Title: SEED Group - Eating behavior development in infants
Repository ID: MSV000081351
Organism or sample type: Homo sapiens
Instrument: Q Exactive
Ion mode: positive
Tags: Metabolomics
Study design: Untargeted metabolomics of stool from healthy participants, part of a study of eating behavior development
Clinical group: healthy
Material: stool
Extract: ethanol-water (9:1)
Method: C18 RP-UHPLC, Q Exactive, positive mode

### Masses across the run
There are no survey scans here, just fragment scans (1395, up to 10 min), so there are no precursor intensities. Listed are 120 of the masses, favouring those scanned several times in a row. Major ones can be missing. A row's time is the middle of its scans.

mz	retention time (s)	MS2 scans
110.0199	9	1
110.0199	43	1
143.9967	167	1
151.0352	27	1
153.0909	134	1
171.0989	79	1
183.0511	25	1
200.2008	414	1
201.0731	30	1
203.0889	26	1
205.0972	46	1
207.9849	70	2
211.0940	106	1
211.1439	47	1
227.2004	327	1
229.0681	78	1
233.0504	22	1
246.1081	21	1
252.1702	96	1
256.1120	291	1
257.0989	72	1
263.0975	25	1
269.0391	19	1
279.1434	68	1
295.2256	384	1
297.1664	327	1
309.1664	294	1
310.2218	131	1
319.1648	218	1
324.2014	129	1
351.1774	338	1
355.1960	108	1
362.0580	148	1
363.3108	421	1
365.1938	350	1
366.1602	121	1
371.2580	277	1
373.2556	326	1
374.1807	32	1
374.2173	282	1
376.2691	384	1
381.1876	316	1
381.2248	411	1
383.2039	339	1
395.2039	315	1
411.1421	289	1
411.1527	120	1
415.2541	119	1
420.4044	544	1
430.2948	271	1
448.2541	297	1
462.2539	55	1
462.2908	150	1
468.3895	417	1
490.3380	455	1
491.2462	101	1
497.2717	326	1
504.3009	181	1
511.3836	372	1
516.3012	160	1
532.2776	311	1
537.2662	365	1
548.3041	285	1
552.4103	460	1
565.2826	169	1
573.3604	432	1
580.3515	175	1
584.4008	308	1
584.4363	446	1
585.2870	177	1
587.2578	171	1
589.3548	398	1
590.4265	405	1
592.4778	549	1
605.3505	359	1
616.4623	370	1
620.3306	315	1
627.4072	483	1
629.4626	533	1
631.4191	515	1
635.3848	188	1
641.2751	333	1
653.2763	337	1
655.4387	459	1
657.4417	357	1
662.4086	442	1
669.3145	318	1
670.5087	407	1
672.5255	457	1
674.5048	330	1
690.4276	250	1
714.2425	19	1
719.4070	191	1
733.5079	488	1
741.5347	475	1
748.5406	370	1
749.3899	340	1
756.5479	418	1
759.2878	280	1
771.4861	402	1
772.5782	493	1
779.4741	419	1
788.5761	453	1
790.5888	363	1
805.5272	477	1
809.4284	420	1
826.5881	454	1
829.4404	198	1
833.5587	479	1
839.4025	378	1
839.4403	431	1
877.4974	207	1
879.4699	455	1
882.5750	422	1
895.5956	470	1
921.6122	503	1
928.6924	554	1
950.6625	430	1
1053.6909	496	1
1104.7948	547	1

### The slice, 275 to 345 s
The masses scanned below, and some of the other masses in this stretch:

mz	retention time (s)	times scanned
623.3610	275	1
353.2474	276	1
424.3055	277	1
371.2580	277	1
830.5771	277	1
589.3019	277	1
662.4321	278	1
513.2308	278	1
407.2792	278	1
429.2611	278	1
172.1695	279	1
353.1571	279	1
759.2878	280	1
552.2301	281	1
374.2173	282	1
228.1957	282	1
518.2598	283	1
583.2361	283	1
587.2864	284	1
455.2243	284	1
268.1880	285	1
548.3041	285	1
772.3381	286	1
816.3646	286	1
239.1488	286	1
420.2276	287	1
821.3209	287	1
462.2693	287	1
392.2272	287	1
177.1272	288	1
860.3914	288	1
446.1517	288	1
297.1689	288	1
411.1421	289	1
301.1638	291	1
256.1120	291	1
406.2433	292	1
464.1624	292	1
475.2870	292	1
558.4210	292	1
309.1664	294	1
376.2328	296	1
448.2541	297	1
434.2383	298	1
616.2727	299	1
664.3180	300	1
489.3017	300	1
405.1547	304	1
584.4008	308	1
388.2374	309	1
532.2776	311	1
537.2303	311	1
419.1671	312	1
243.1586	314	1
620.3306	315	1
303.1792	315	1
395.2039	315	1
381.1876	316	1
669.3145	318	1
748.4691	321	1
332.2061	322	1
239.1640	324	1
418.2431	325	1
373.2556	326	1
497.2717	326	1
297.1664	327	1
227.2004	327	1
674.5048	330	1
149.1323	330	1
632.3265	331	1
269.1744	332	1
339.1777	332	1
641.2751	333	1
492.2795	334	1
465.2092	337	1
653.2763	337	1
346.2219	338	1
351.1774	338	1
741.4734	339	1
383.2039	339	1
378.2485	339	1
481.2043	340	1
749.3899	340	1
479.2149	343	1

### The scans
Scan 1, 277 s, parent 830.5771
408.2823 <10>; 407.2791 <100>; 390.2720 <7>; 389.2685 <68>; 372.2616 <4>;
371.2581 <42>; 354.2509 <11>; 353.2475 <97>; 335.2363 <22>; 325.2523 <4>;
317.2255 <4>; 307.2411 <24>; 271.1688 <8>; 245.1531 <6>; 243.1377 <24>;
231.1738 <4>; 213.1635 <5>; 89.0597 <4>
Tentatively CC(CCC(=O)O)C1CCC2C3C(=O)C(O)C4CC(O)CCC4(C)C3CCC12C or a related isomer (C24H38O5, [2M+NH4]+). Likely class: Steroids and steroid derivatives. Another ion of the same compound would help confirm this.
Assigned peaks:
- m/z 213.1635 C16H21+
- m/z 243.1377 C16H19O2+
- m/z 245.1531 C16H21O2+
- m/z 271.1688 C18H23O2+
- m/z 307.2411 C23H31+
- m/z 317.2255 C24H29+
- m/z 325.2523 C23H33O+
- m/z 335.2363 C24H31O+
- m/z 353.2475 C24H33O2+
- m/z 371.2581 C24H35O3+
- m/z 389.2685 C24H37O4+
- m/z 407.2791 C24H39O5+

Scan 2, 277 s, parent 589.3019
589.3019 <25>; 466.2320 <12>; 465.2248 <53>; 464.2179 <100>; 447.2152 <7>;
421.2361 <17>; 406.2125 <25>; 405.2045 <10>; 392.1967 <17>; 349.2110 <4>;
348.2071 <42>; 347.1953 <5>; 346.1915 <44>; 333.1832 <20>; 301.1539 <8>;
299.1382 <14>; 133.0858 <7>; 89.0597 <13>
Ion C33H41N4O6+, likely [M+H]+ of C33H40N4O6; structure open. Likely class: Tetrapyrroles and derivatives.
Assigned peaks:
- m/z 299.1382 C17H19N2O3+
- m/z 301.1539 C17H21N2O3+
- m/z 333.1832 C21H23N3O+•
- m/z 346.1915 C22H24N3O+
- m/z 348.2071 C22H26N3O+
- m/z 392.1967 C23H26N3O3+
- m/z 406.2125 C24H28N3O3+
- m/z 464.2179 C26H30N3O5+
- m/z 465.2248 C26H31N3O5+•
- m/z 466.2320 C26H32N3O5+
- m/z 589.3019 precursor
Chance of each structure for C33H40N4O6 [M+H]+:
- CC=C1C(=CC2=NC(=Cc3[nH]c(CC4NC(=O)C(CC)=C4C)c(C)c3CCC(=O)O)C(CCC(=O)O)=C2C)NC(=O)C1C (in silico): 0.10
- none of these: 0.90

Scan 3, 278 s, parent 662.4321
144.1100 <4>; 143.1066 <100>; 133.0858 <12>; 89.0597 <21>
Likely CCCCCC(=O)OCCOCCOCCOCCOCCOCCOCCOCCOCCOCCOCCOCCO (C30H60O14, [M+NH4]+). Likely class: Fatty Acyls.
Assigned peaks:
- m/z 89.0597 C4H9O2+ (piece *CCOCCO)
- m/z 143.1066 C8H15O2+ (piece *CCOC(=O)CCCCC)
Chance of each structure for C30H60O14 [M+NH4]+:
- CCCCCC(=O)OCCOCCOCCOCCOCCOCCOCCOCCOCCOCCOCCOCCO: 0.74
- none of these: 0.26

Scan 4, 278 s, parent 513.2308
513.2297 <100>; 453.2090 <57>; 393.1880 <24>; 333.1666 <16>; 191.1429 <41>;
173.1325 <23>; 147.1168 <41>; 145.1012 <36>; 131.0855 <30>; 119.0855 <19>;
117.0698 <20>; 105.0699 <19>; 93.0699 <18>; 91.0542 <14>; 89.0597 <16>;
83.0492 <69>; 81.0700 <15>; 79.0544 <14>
Ion C23H38NaO11+, likely [M+Na]+ of C23H38O11; structure open. Another ion of the same compound would help confirm this.
Assigned peaks:
- m/z 79.0544 C6H7+
- m/z 81.0700 C6H9+
- m/z 83.0492 C5H7O+
- m/z 89.0597 C4H9O2+
- m/z 91.0542 C7H7+
- m/z 93.0699 C7H9+
- m/z 105.0699 C8H9+
- m/z 117.0698 C9H9+
- m/z 119.0855 C9H11+
- m/z 131.0855 C10H11+
- m/z 145.1012 C11H13+
- m/z 147.1168 C11H15+
- m/z 173.1325 C13H17+
- m/z 191.1429 C13H19O+
- m/z 333.1666 C17H26NaO5+
- m/z 393.1880 C19H30NaO7+
- m/z 453.2090 C21H34NaO9+ (C2H4O2 lost)
- m/z 513.2297 precursor

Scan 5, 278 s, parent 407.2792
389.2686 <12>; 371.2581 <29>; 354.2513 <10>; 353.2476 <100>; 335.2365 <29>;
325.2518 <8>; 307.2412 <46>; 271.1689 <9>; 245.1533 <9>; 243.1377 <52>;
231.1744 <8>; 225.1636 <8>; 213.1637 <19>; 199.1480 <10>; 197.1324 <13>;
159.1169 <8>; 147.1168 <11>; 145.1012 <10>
Elutes with scan 1, and the two masses fit one molecule, C24H38O5, as [2M+NH4]+ there and [M+H]+ here. Without that clue: Putatively 3-alpha-7-beta-12-keto (C24H38O5, [M+H]+): CC(CCC(=O)O)C1CCC2C3C(O)CC4CC(O)CCC4(C)C3CC(=O)C12C.
Assigned peaks:
- m/z 145.1012 C11H13+
- m/z 147.1168 C11H15+
- m/z 159.1169 C12H15+
- m/z 197.1324 C15H17+
- m/z 199.1480 C15H19+
- m/z 213.1637 C16H21+
- m/z 231.1744 C16H23O+
- m/z 245.1533 C16H21O2+
- m/z 307.2412 C23H31+
- m/z 325.2518 C23H33O+
- m/z 335.2365 C24H31O+
- m/z 353.2476 C24H33O2+ (3 H2O lost)
- m/z 371.2581 C24H35O3+ (2 H2O lost)
- m/z 389.2686 C24H37O4+ (H2O lost)

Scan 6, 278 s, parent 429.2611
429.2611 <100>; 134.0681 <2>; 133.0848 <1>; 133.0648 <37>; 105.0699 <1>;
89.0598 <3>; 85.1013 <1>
Comes out with scan 5, and the two masses fit one molecule, C24H38O5, as [M+H]+ there and [M+Na]+ here. That would make the ion C24H38NaO5+.
Assigned peaks:
- m/z 133.0648 C9H9O+
- m/z 429.2611 precursor

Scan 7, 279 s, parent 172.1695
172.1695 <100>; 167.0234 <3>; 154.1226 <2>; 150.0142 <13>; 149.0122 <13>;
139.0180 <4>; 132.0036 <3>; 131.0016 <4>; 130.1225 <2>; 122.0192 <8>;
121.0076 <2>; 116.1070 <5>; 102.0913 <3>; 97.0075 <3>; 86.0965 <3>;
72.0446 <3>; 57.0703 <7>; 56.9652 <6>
Ion C10H22NO+, likely [M+H]+ of C10H21NO; structure open.

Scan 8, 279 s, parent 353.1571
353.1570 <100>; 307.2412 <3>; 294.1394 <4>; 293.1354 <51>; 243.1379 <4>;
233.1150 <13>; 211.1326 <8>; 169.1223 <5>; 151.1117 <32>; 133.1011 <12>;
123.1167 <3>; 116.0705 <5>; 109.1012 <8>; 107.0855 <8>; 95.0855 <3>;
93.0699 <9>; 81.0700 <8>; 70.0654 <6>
Neutral losses: C2H4O2 to 293.1354. Small ions: 169.1223 C10H17O2+, 151.1117 C10H15O+, 123.1167 C9H15+, 116.0705 C5H10NO2+, 109.1012 C8H13+, 107.0855 C8H11+, 95.0855 C7H11+, 93.0699 C7H9+, 81.0700 C6H9+, 70.0654 C4H8N+.

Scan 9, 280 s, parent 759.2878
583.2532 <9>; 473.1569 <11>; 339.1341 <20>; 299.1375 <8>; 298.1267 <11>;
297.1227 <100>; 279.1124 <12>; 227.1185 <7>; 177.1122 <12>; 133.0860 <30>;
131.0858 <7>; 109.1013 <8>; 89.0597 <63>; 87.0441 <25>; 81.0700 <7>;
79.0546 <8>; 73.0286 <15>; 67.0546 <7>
Ion C39H43N4O12+, likely [M+H]+ of C39H42N4O12; structure open. Likely class: Tetrapyrroles and derivatives. A better scan would help confirm this.
Assigned peaks:
- m/z 67.0546 C5H7+
- m/z 73.0286 C3H5O2+
- m/z 79.0546 C6H7+
- m/z 81.0700 C6H9+
- m/z 87.0441 C4H7O2+
- m/z 89.0597 C4H9O2+
- m/z 109.1013 C8H13+
- m/z 131.0858 C10H11+
- m/z 177.1122 C8H17O4+
- m/z 227.1185 C14H15N2O+
- m/z 279.1124 C17H15N2O2+
- m/z 297.1227 C17H17N2O3+
- m/z 339.1341 C19H19N2O4+
- m/z 473.1569 C23H25N2O9+

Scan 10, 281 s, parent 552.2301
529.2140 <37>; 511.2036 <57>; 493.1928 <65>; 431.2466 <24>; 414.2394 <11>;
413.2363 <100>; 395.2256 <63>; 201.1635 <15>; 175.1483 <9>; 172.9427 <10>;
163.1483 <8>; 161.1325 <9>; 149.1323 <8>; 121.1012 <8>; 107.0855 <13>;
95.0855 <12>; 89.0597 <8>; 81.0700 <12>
Small ions: 163.1483 C12H19+, 161.1325 C12H17+, 149.1323 C11H17+, 121.1012 C9H13+, 107.0855 C8H11+, 95.0855 C7H11+, 89.0597 C4H9O2+, 81.0700 C6H9+.

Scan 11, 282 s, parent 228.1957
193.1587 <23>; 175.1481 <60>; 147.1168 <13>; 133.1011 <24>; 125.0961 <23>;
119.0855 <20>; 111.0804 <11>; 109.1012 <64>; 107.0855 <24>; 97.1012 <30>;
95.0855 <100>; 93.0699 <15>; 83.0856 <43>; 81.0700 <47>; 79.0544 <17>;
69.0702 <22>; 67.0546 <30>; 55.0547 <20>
Ion formula C13H26NO2+; adduct and structure open. Likely class: Fatty Acyls.
Assigned peaks:
- m/z 55.0547 C4H7+
- m/z 67.0546 C5H7+
- m/z 69.0702 C5H9+
- m/z 79.0544 C6H7+
- m/z 81.0700 C6H9+
- m/z 83.0856 C6H11+
- m/z 93.0699 C7H9+
- m/z 95.0855 C7H11+
- m/z 97.1012 C7H13+
- m/z 107.0855 C8H11+
- m/z 109.1012 C8H13+
- m/z 111.0804 C7H11O+
- m/z 119.0855 C9H11+
- m/z 125.0961 C8H13O+
- m/z 147.1168 C11H15+
- m/z 175.1481 C13H19+ (2 H2O + NH3 lost)
- m/z 193.1587 C13H21O+ (H2O + NH3 lost)

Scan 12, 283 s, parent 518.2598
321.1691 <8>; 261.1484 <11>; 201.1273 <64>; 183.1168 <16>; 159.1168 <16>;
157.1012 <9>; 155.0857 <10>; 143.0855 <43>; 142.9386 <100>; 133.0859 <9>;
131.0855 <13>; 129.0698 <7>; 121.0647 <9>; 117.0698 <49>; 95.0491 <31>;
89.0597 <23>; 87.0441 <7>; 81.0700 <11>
Ion C24H40NO11+, likely [M+NH4]+ of C24H36O11; structure open.
Assigned peaks:
- m/z 81.0700 C6H9+
- m/z 87.0441 C4H7O2+
- m/z 89.0597 C4H9O2+
- m/z 95.0491 C6H7O+
- m/z 117.0698 C9H9+
- m/z 121.0647 C8H9O+
- m/z 129.0698 C10H9+
- m/z 131.0855 C10H11+
- m/z 143.0855 C11H11+
- m/z 155.0857 C12H11+
- m/z 157.1012 C12H13+
- m/z 159.1168 C12H15+
- m/z 183.1168 C14H15+
- m/z 201.1273 C14H17O+
- m/z 261.1484 C16H21O3+
- m/z 321.1691 C18H25O5+

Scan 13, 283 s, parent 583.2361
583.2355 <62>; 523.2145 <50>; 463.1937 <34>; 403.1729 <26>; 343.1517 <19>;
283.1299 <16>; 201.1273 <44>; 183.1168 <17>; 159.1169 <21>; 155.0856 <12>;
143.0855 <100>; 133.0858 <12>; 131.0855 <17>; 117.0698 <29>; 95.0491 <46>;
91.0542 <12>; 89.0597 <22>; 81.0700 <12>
Best ion formula, uncertain: C26H40NaO13+.
Assigned peaks:
- m/z 81.0700 C6H9+
- m/z 89.0597 C4H9O2+
- m/z 91.0542 C7H7+
- m/z 95.0491 C6H7O+
- m/z 117.0698 C9H9+
- m/z 131.0855 C10H11+
- m/z 143.0855 C11H11+
- m/z 155.0856 C12H11+
- m/z 159.1169 C12H15+
- m/z 183.1168 C14H15+
- m/z 201.1273 C14H17O+
- m/z 283.1299 C16H20NaO3+
- m/z 343.1517 C18H24NaO5+
- m/z 403.1729 C20H28NaO7+
- m/z 463.1937 C22H32NaO9+
- m/z 523.2145 C24H36NaO11+ (C2H4O2 lost)
- m/z 583.2355 precursor

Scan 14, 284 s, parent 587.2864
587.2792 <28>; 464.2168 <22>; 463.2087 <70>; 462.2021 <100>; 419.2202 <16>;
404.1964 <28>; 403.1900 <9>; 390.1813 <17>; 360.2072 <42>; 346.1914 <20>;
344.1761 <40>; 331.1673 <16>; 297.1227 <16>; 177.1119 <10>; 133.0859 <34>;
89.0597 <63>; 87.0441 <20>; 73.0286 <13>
Ion C33H39N4O6+, likely [M+H]+ of C33H38N4O6; structure open. Likely class: Tetrapyrroles and derivatives.
Assigned peaks:
- m/z 73.0286 C3H5O2+
- m/z 87.0441 C4H7O2+
- m/z 297.1227 C17H17N2O3+
- m/z 331.1673 C21H21N3O+•
- m/z 344.1761 C22H22N3O+
- m/z 346.1914 C22H24N3O+
- m/z 360.2072 C23H26N3O+
- m/z 390.1813 C23H24N3O3+
- m/z 403.1900 C26H27O4+
- m/z 404.1964 C24H26N3O3+
- m/z 462.2021 C26H28N3O5+
- m/z 463.2087 C26H29N3O5+•
- m/z 464.2168 C26H30N3O5+
Chance of each structure for C33H38N4O6 [M+H]+:
- C=CC1=C(C)C(=O)NC1=CC1=NC(=Cc2[nH]c(CC3NC(=O)C(CC)=C3C)c(C)c2CCC(=O)O)C(CCC(=O)O)=C1C (in silico): 0.12
- none of these: 0.88

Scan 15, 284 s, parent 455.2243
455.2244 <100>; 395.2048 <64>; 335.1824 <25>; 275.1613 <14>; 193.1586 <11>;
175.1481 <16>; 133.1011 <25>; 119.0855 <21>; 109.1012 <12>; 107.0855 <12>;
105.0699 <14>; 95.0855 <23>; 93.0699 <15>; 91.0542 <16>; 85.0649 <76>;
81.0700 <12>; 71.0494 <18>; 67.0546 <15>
Ion C21H36NaO9+, likely [M+Na]+ of C21H36O9; structure open.
Assigned peaks:
- m/z 67.0546 C5H7+
- m/z 71.0494 C4H7O+
- m/z 81.0700 C6H9+
- m/z 85.0649 C5H9O+
- m/z 91.0542 C7H7+
- m/z 93.0699 C7H9+
- m/z 95.0855 C7H11+
- m/z 105.0699 C8H9+
- m/z 107.0855 C8H11+
- m/z 109.1012 C8H13+
- m/z 119.0855 C9H11+
- m/z 175.1481 C13H19+
- m/z 193.1586 C13H21O+
- m/z 275.1613 C15H24NaO3+
- m/z 335.1824 C17H28NaO5+
- m/z 395.2048 C19H32NaO7+ (C2H4O2 lost)
- m/z 455.2244 precursor

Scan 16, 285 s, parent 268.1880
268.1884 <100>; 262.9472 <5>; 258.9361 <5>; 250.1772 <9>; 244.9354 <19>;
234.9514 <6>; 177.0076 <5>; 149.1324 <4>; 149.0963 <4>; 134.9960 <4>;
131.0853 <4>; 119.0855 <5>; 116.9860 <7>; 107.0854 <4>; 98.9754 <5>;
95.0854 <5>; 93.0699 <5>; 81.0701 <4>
Ion C13H27NNaO3+, likely [M+Na]+ of C13H27NO3; structure open. Another ion of the same compound would help confirm this.
Assigned peaks:
- m/z 81.0701 C6H9+
- m/z 93.0699 C7H9+
- m/z 95.0854 C7H11+
- m/z 107.0854 C8H11+
- m/z 119.0855 C9H11+
- m/z 131.0853 C10H11+
- m/z 149.0963 C10H13O+
- m/z 149.1324 C11H17+
- m/z 250.1772 C13H25NNaO2+ (H2O lost)
- m/z 268.1884 precursor

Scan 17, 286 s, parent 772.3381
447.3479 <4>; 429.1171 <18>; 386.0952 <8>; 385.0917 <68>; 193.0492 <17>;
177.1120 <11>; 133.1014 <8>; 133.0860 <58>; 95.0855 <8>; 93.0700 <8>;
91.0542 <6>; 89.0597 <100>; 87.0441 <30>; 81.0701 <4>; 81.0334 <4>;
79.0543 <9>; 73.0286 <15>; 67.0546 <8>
Best ion formula, uncertain: C36H54NO17+.
Assigned peaks:
- m/z 67.0546 C5H7+
- m/z 73.0286 C3H5O2+
- m/z 79.0543 C6H7+
- m/z 81.0334 C5H5O+
- m/z 81.0701 C6H9+
- m/z 87.0441 C4H7O2+
- m/z 89.0597 C4H9O2+
- m/z 91.0542 C7H7+
- m/z 93.0700 C7H9+
- m/z 95.0855 C7H11+
- m/z 177.1120 C8H17O4+
- m/z 193.0492 C10H9O4+
- m/z 385.0917 C20H17O8+
- m/z 447.3479 C28H47O4+
Chance of each structure for C36H50O17 [M+NH4]+:
- O=C(OCCOCCOCCOCCO)c1ccc(C(=O)OCCOCCOC(=O)c2ccc(C(=O)OCCOCCOCCOCCO)cc2)cc1 (in silico): 0.10
- none of these: 0.90

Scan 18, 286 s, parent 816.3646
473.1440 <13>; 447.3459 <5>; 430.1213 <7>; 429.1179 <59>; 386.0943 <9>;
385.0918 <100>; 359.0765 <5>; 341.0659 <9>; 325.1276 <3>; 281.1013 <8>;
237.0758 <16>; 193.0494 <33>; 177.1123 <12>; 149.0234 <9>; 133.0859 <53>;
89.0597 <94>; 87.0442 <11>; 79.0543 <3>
Ion C38H58NO18+, likely [M+NH4]+ of C38H54O18; structure open.
Assigned peaks:
- m/z 87.0442 C4H7O2+
- m/z 89.0597 C4H9O2+
- m/z 149.0234 C8H5O3+
- m/z 177.1123 C8H17O4+
- m/z 193.0494 C10H9O4+
- m/z 237.0758 C12H13O5+
- m/z 281.1013 C14H17O6+
- m/z 341.0659 C18H13O7+
- m/z 359.0765 C18H15O8+
- m/z 385.0918 C20H17O8+
- m/z 429.1179 C22H21O9+
- m/z 447.3459 C28H47O4+

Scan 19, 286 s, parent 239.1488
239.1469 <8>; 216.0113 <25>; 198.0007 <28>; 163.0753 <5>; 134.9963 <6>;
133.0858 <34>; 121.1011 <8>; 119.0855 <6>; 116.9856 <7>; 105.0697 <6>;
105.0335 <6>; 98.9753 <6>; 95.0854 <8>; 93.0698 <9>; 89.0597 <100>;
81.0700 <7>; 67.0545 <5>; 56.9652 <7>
[M+H]+ of C10H22O6; best candidate, uncertain: pentaethylene glycol, OCCOCCOCCOCCOCCO.
Assigned peaks:
- m/z 67.0545 C5H7+
- m/z 81.0700 C6H9+
- m/z 89.0597 C4H9O2+
- m/z 93.0698 C7H9+
- m/z 95.0854 C7H11+
- m/z 105.0335 C7H5O+
- m/z 105.0697 C8H9+
- m/z 119.0855 C9H11+
- m/z 121.1011 C9H13+
- m/z 239.1469 precursor
Chance of each structure for C10H22O6 [M+H]+:
- pentaethylene glycol, OCCOCCOCCOCCOCCO: 0.66
- none of these: 0.34

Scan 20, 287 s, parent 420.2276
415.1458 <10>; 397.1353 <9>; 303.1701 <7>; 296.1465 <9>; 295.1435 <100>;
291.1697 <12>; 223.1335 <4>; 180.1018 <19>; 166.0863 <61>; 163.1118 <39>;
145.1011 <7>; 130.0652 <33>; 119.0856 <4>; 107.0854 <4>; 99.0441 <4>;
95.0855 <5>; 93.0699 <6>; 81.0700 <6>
Ion C25H30N3O3+, likely [M+H]+ of C25H29N3O3; structure open.
Assigned peaks:
- m/z 81.0700 C6H9+
- m/z 93.0699 C7H9+
- m/z 95.0855 C7H11+
- m/z 130.0652 C9H8N+
- m/z 145.1011 C11H13+
- m/z 163.1118 C11H15O+
- m/z 166.0863 C9H12NO2+
- m/z 180.1018 C10H14NO2+
- m/z 223.1335 C13H19O3+
- m/z 291.1697 C16H23N2O3+
- m/z 295.1435 C18H19N2O2+
- m/z 303.1701 C17H23N2O3+

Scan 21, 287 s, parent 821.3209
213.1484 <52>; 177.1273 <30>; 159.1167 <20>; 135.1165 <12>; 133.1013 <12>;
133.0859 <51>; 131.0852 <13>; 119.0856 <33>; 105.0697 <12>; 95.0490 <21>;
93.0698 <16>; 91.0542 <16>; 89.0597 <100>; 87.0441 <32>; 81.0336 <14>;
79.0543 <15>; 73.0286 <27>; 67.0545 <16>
Elutes with scan 18, and together they fit one molecule, C38H54O18, as [M+NH4]+ there and [M+Na]+ here. The ion is then C38H54NaO18+.
Assigned peaks:
- m/z 67.0545 C5H7+
- m/z 73.0286 C3H5O2+
- m/z 79.0543 C6H7+
- m/z 81.0336 C5H5O+
- m/z 87.0441 C4H7O2+
- m/z 89.0597 C4H9O2+
- m/z 91.0542 C7H7+
- m/z 93.0698 C7H9+
- m/z 95.0490 C6H7O+
- m/z 105.0697 C8H9+
- m/z 119.0856 C9H11+
- m/z 131.0852 C10H11+
- m/z 135.1165 C10H15+
- m/z 159.1167 C12H15+
- m/z 177.1273 C12H17O+
- m/z 213.1484 C12H21O3+

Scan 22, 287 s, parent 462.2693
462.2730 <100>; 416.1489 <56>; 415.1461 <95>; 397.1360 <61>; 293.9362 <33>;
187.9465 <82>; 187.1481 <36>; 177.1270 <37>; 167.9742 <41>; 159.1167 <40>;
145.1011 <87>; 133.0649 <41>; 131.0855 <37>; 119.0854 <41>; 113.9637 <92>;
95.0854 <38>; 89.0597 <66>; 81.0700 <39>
Small ions: 159.1167 C12H15+, 145.1011 C11H13+, 131.0855 C10H11+, 119.0854 C9H11+, 95.0854 C7H11+, 89.0597 C4H9O2+, 81.0700 C6H9+.

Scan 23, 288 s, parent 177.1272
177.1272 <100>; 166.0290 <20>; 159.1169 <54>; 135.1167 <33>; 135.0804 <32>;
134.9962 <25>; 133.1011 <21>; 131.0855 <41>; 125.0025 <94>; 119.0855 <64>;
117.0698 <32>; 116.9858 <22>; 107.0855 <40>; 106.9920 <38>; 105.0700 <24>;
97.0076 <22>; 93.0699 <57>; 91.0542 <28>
Ion formula C12H17O+; adduct and structure open.
Assigned peaks:
- m/z 91.0542 C7H7+ (C5H10O lost)
- m/z 93.0699 C7H9+ (C5H8O lost)
- m/z 105.0700 C8H9+ (C4H8O lost)
- m/z 107.0855 C8H11+ (C4H6O lost)
- m/z 117.0698 C9H9+ (C3H8O lost)
- m/z 119.0855 C9H11+ (C3H6O lost)
- m/z 131.0855 C10H11+ (C2H6O lost)
- m/z 135.0804 C9H11O+ (C3H6 lost)
- m/z 135.1167 C10H15+ (C2H2O lost)
- m/z 159.1169 C12H15+ (H2O lost)
- m/z 177.1272 precursor

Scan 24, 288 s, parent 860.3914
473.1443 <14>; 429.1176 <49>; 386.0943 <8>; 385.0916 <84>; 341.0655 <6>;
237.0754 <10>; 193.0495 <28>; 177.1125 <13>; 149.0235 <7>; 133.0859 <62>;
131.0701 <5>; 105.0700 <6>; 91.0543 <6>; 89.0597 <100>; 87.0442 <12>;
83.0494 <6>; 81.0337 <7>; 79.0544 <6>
Ion C40H62NO19+, likely [M+NH4]+ of C40H58O19; structure open.
Assigned peaks:
- m/z 79.0544 C6H7+
- m/z 81.0337 C5H5O+
- m/z 83.0494 C5H7O+
- m/z 87.0442 C4H7O2+
- m/z 89.0597 C4H9O2+
- m/z 91.0543 C7H7+
- m/z 105.0700 C8H9+
- m/z 131.0701 C6H11O3+
- m/z 149.0235 C8H5O3+
- m/z 177.1125 C8H17O4+
- m/z 193.0495 C10H9O4+
- m/z 237.0754 C12H13O5+
- m/z 341.0655 C18H13O7+
- m/z 385.0916 C20H17O8+
- m/z 429.1176 C22H21O9+
- m/z 473.1443 C24H25O10+

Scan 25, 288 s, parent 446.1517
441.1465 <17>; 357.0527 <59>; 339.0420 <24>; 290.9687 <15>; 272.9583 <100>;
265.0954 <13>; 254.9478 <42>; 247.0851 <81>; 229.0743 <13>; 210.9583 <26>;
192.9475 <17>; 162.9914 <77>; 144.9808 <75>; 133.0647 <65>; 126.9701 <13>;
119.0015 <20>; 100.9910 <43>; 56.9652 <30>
No confident match or formula.

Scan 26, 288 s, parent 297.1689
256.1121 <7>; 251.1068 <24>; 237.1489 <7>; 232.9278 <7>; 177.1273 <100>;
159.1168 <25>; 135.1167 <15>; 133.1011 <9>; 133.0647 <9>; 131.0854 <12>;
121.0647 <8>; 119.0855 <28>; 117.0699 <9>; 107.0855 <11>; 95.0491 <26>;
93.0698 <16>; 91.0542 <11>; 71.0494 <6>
Neutral losses: C6H10O5 to 135.1167. Small ions: 159.1168 C12H15+, 135.1167 C10H15+, 131.0854 C10H11+, 121.0647 C8H9O+, 119.0855 C9H11+, 117.0699 C9H9+, 107.0855 C8H11+, 95.0491 C6H7O+, 93.0698 C7H9+, 91.0542 C7H7+, 71.0494 C4H7O+. Ranked ion formulas (unconfirmed): C16H25O5+ 0.43.

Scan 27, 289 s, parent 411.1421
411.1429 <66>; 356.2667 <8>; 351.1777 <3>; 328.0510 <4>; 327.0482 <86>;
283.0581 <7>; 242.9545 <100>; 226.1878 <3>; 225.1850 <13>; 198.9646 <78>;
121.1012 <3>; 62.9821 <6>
Ranked ion formulas (unconfirmed): C16H28O10P+ 0.23.

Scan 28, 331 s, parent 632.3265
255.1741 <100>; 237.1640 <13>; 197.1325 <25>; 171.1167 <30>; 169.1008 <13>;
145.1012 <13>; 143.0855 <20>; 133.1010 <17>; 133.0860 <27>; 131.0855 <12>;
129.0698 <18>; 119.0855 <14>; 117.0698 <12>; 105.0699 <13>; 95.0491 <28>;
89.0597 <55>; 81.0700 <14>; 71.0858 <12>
Ion C30H50NO13+, likely [M+NH4]+ of C30H46O13; structure open.
Assigned peaks:
- m/z 71.0858 C5H11+
- m/z 81.0700 C6H9+
- m/z 89.0597 C4H9O2+
- m/z 95.0491 C6H7O+
- m/z 105.0699 C8H9+
- m/z 117.0698 C9H9+
- m/z 119.0855 C9H11+
- m/z 129.0698 C10H9+
- m/z 131.0855 C10H11+
- m/z 143.0855 C11H11+
- m/z 145.1012 C11H13+
- m/z 169.1008 C13H13+
- m/z 171.1167 C13H15+
- m/z 197.1325 C15H17+
- m/z 237.1640 C18H21+
- m/z 255.1741 C18H23O+

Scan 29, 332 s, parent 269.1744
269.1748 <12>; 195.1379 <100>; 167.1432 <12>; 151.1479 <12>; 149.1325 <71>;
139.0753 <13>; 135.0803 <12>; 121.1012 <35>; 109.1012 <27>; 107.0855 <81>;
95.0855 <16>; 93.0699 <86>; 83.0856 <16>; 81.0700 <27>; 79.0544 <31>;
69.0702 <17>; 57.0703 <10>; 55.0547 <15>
Ion C15H25O4+, likely [M+H]+ of C15H24O4; structure open.
Assigned peaks:
- m/z 55.0547 C4H7+
- m/z 57.0703 C4H9+
- m/z 69.0702 C5H9+
- m/z 79.0544 C6H7+
- m/z 81.0700 C6H9+
- m/z 83.0856 C6H11+
- m/z 93.0699 C7H9+
- m/z 95.0855 C7H11+
- m/z 107.0855 C8H11+
- m/z 109.1012 C8H13+
- m/z 121.1012 C9H13+
- m/z 135.0803 C9H11O+
- m/z 139.0753 C8H11O2+
- m/z 149.1325 C11H17+
- m/z 151.1479 C11H19+
- m/z 167.1432 C11H19O+
- m/z 195.1379 C12H19O2+ (C3H6O2 lost)
- m/z 269.1748 precursor

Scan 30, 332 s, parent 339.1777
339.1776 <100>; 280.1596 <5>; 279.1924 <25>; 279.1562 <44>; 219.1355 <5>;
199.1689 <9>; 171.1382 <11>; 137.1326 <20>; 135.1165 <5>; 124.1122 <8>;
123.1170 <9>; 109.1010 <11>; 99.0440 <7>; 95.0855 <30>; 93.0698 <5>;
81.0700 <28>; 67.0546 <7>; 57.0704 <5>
Ion C16H28NaO6+, likely [M+Na]+ of C16H28O6; structure open.
Assigned peaks:
- m/z 57.0704 C4H9+
- m/z 67.0546 C5H7+
- m/z 81.0700 C6H9+
- m/z 93.0698 C7H9+
- m/z 95.0855 C7H11+
- m/z 99.0440 C5H7O2+
- m/z 109.1010 C8H13+
- m/z 123.1170 C9H15+
- m/z 135.1165 C10H15+
- m/z 137.1326 C10H17+
- m/z 171.1382 C10H19O2+
- m/z 199.1689 C12H23O2+
- m/z 219.1355 C12H20NaO2+
- m/z 279.1562 C14H24NaO4+ (C2H4O2 lost)
- m/z 339.1776 precursor

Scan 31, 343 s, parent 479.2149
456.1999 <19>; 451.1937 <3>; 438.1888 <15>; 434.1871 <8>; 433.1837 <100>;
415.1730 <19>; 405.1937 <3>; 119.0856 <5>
No annotation.

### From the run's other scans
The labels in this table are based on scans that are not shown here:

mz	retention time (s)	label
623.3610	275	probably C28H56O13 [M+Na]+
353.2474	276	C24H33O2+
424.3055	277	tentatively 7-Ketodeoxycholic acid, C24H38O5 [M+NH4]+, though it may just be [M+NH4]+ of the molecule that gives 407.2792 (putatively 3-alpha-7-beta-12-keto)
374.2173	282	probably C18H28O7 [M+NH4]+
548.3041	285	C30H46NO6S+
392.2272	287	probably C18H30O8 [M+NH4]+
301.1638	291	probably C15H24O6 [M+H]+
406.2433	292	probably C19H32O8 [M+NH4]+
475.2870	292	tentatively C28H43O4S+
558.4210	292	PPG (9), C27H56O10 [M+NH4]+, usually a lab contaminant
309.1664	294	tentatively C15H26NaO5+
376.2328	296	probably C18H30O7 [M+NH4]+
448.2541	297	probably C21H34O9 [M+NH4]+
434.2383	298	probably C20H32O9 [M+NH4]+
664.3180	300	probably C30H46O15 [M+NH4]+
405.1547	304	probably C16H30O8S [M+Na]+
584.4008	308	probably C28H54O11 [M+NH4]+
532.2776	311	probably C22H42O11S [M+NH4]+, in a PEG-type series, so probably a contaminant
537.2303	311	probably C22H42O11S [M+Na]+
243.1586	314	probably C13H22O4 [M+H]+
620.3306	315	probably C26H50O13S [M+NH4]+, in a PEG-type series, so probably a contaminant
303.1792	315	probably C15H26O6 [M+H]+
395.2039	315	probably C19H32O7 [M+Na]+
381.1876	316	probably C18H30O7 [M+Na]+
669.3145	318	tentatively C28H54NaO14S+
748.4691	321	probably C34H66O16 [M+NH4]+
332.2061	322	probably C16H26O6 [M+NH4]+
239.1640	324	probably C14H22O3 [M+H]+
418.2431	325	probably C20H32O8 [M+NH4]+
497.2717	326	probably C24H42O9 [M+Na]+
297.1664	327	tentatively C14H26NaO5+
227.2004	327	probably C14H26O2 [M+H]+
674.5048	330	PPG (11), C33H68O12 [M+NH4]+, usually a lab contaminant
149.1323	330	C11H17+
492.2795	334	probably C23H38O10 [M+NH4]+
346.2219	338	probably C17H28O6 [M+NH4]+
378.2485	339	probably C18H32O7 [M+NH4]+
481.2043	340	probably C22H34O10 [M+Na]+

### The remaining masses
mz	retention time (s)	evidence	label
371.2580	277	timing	probably [M+H-2H2O]+ of the molecule that gives 407.2792 (putatively 3-alpha-7-beta-12-keto)
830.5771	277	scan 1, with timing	tentatively CC(CCC(=O)O)C1CCC2C3C(=O)C(O)C4CC(O)CCC4(C)C3CCC12C or an isomer, C24H38O5 [2M+NH4]+, though it may just be [2M+NH4]+ of the molecule that gives 407.2792 (putatively 3-alpha-7-beta-12-keto)
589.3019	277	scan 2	probably C33H40N4O6 [M+H]+
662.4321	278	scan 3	likely CCCCCC(=O)OCCOCCOCCOCCOCCOCCOCCOCCOCCOCCOCCOCCO, C30H60O14 [M+NH4]+, usually a lab contaminant
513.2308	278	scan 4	probably C23H38O11 [M+Na]+
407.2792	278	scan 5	putatively 3-alpha-7-beta-12-keto, C24H38O5 [M+H]+
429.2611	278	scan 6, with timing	probably [M+Na]+ of the molecule that gives 407.2792 (putatively 3-alpha-7-beta-12-keto)
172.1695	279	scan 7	probably C10H21NO [M+H]+
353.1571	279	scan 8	no label
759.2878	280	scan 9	probably C39H42N4O12 [M+H]+
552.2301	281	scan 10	no label
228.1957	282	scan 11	C13H26NO2+
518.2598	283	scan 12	probably C24H36O11 [M+NH4]+
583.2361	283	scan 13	tentatively C26H40NaO13+
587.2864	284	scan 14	probably C33H38N4O6 [M+H]+
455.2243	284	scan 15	probably C21H36O9 [M+Na]+
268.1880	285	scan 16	probably C13H27NO3 [M+Na]+
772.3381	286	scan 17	tentatively C36H54NO17+
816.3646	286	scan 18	probably C38H54O18 [M+NH4]+
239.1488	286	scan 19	tentatively pentaethylene glycol, C10H22O6 [M+H]+, usually a lab contaminant
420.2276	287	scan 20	probably C25H29N3O3 [M+H]+
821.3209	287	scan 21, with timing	probably [M+Na]+ of the molecule that gives 816.3646 (C38H54O18)
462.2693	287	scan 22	no label
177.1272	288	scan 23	C12H17O+
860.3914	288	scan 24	probably C40H58O19 [M+NH4]+
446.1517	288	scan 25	no label
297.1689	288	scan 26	no label
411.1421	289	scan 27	no label
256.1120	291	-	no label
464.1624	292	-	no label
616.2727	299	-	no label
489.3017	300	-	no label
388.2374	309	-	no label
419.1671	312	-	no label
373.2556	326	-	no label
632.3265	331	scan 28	probably C30H46O13 [M+NH4]+
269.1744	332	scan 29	probably C15H24O4 [M+H]+
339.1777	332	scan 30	probably C16H28O6 [M+Na]+
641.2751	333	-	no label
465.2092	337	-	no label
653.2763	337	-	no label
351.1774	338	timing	probably [M+Na]+ of the molecule that gives 346.2219 (C17H28O6)
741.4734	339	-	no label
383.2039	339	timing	probably [M+Na]+ of the molecule that gives 378.2485 (C18H32O7)
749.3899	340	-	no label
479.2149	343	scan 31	no label

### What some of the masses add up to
- At 278 s, 3 masses probably come from one molecule, putatively 3-alpha-7-beta-12-keto (C24H38O5): 407.2792 [M+H]+, 429.2611 [M+Na]+ and 371.2580 [M+H-2H2O]+.
- At 286 s, 2 masses probably come from one molecule, C38H54O18: 816.3646 [M+NH4]+ and 821.3209 [M+Na]+.
- At 338 s, 2 masses probably come from one molecule, C17H28O6: 346.2219 [M+NH4]+ and 351.1774 [M+Na]+.
- At 339 s, 2 masses probably come from one molecule, C18H32O7: 378.2485 [M+NH4]+ and 383.2039 [M+Na]+.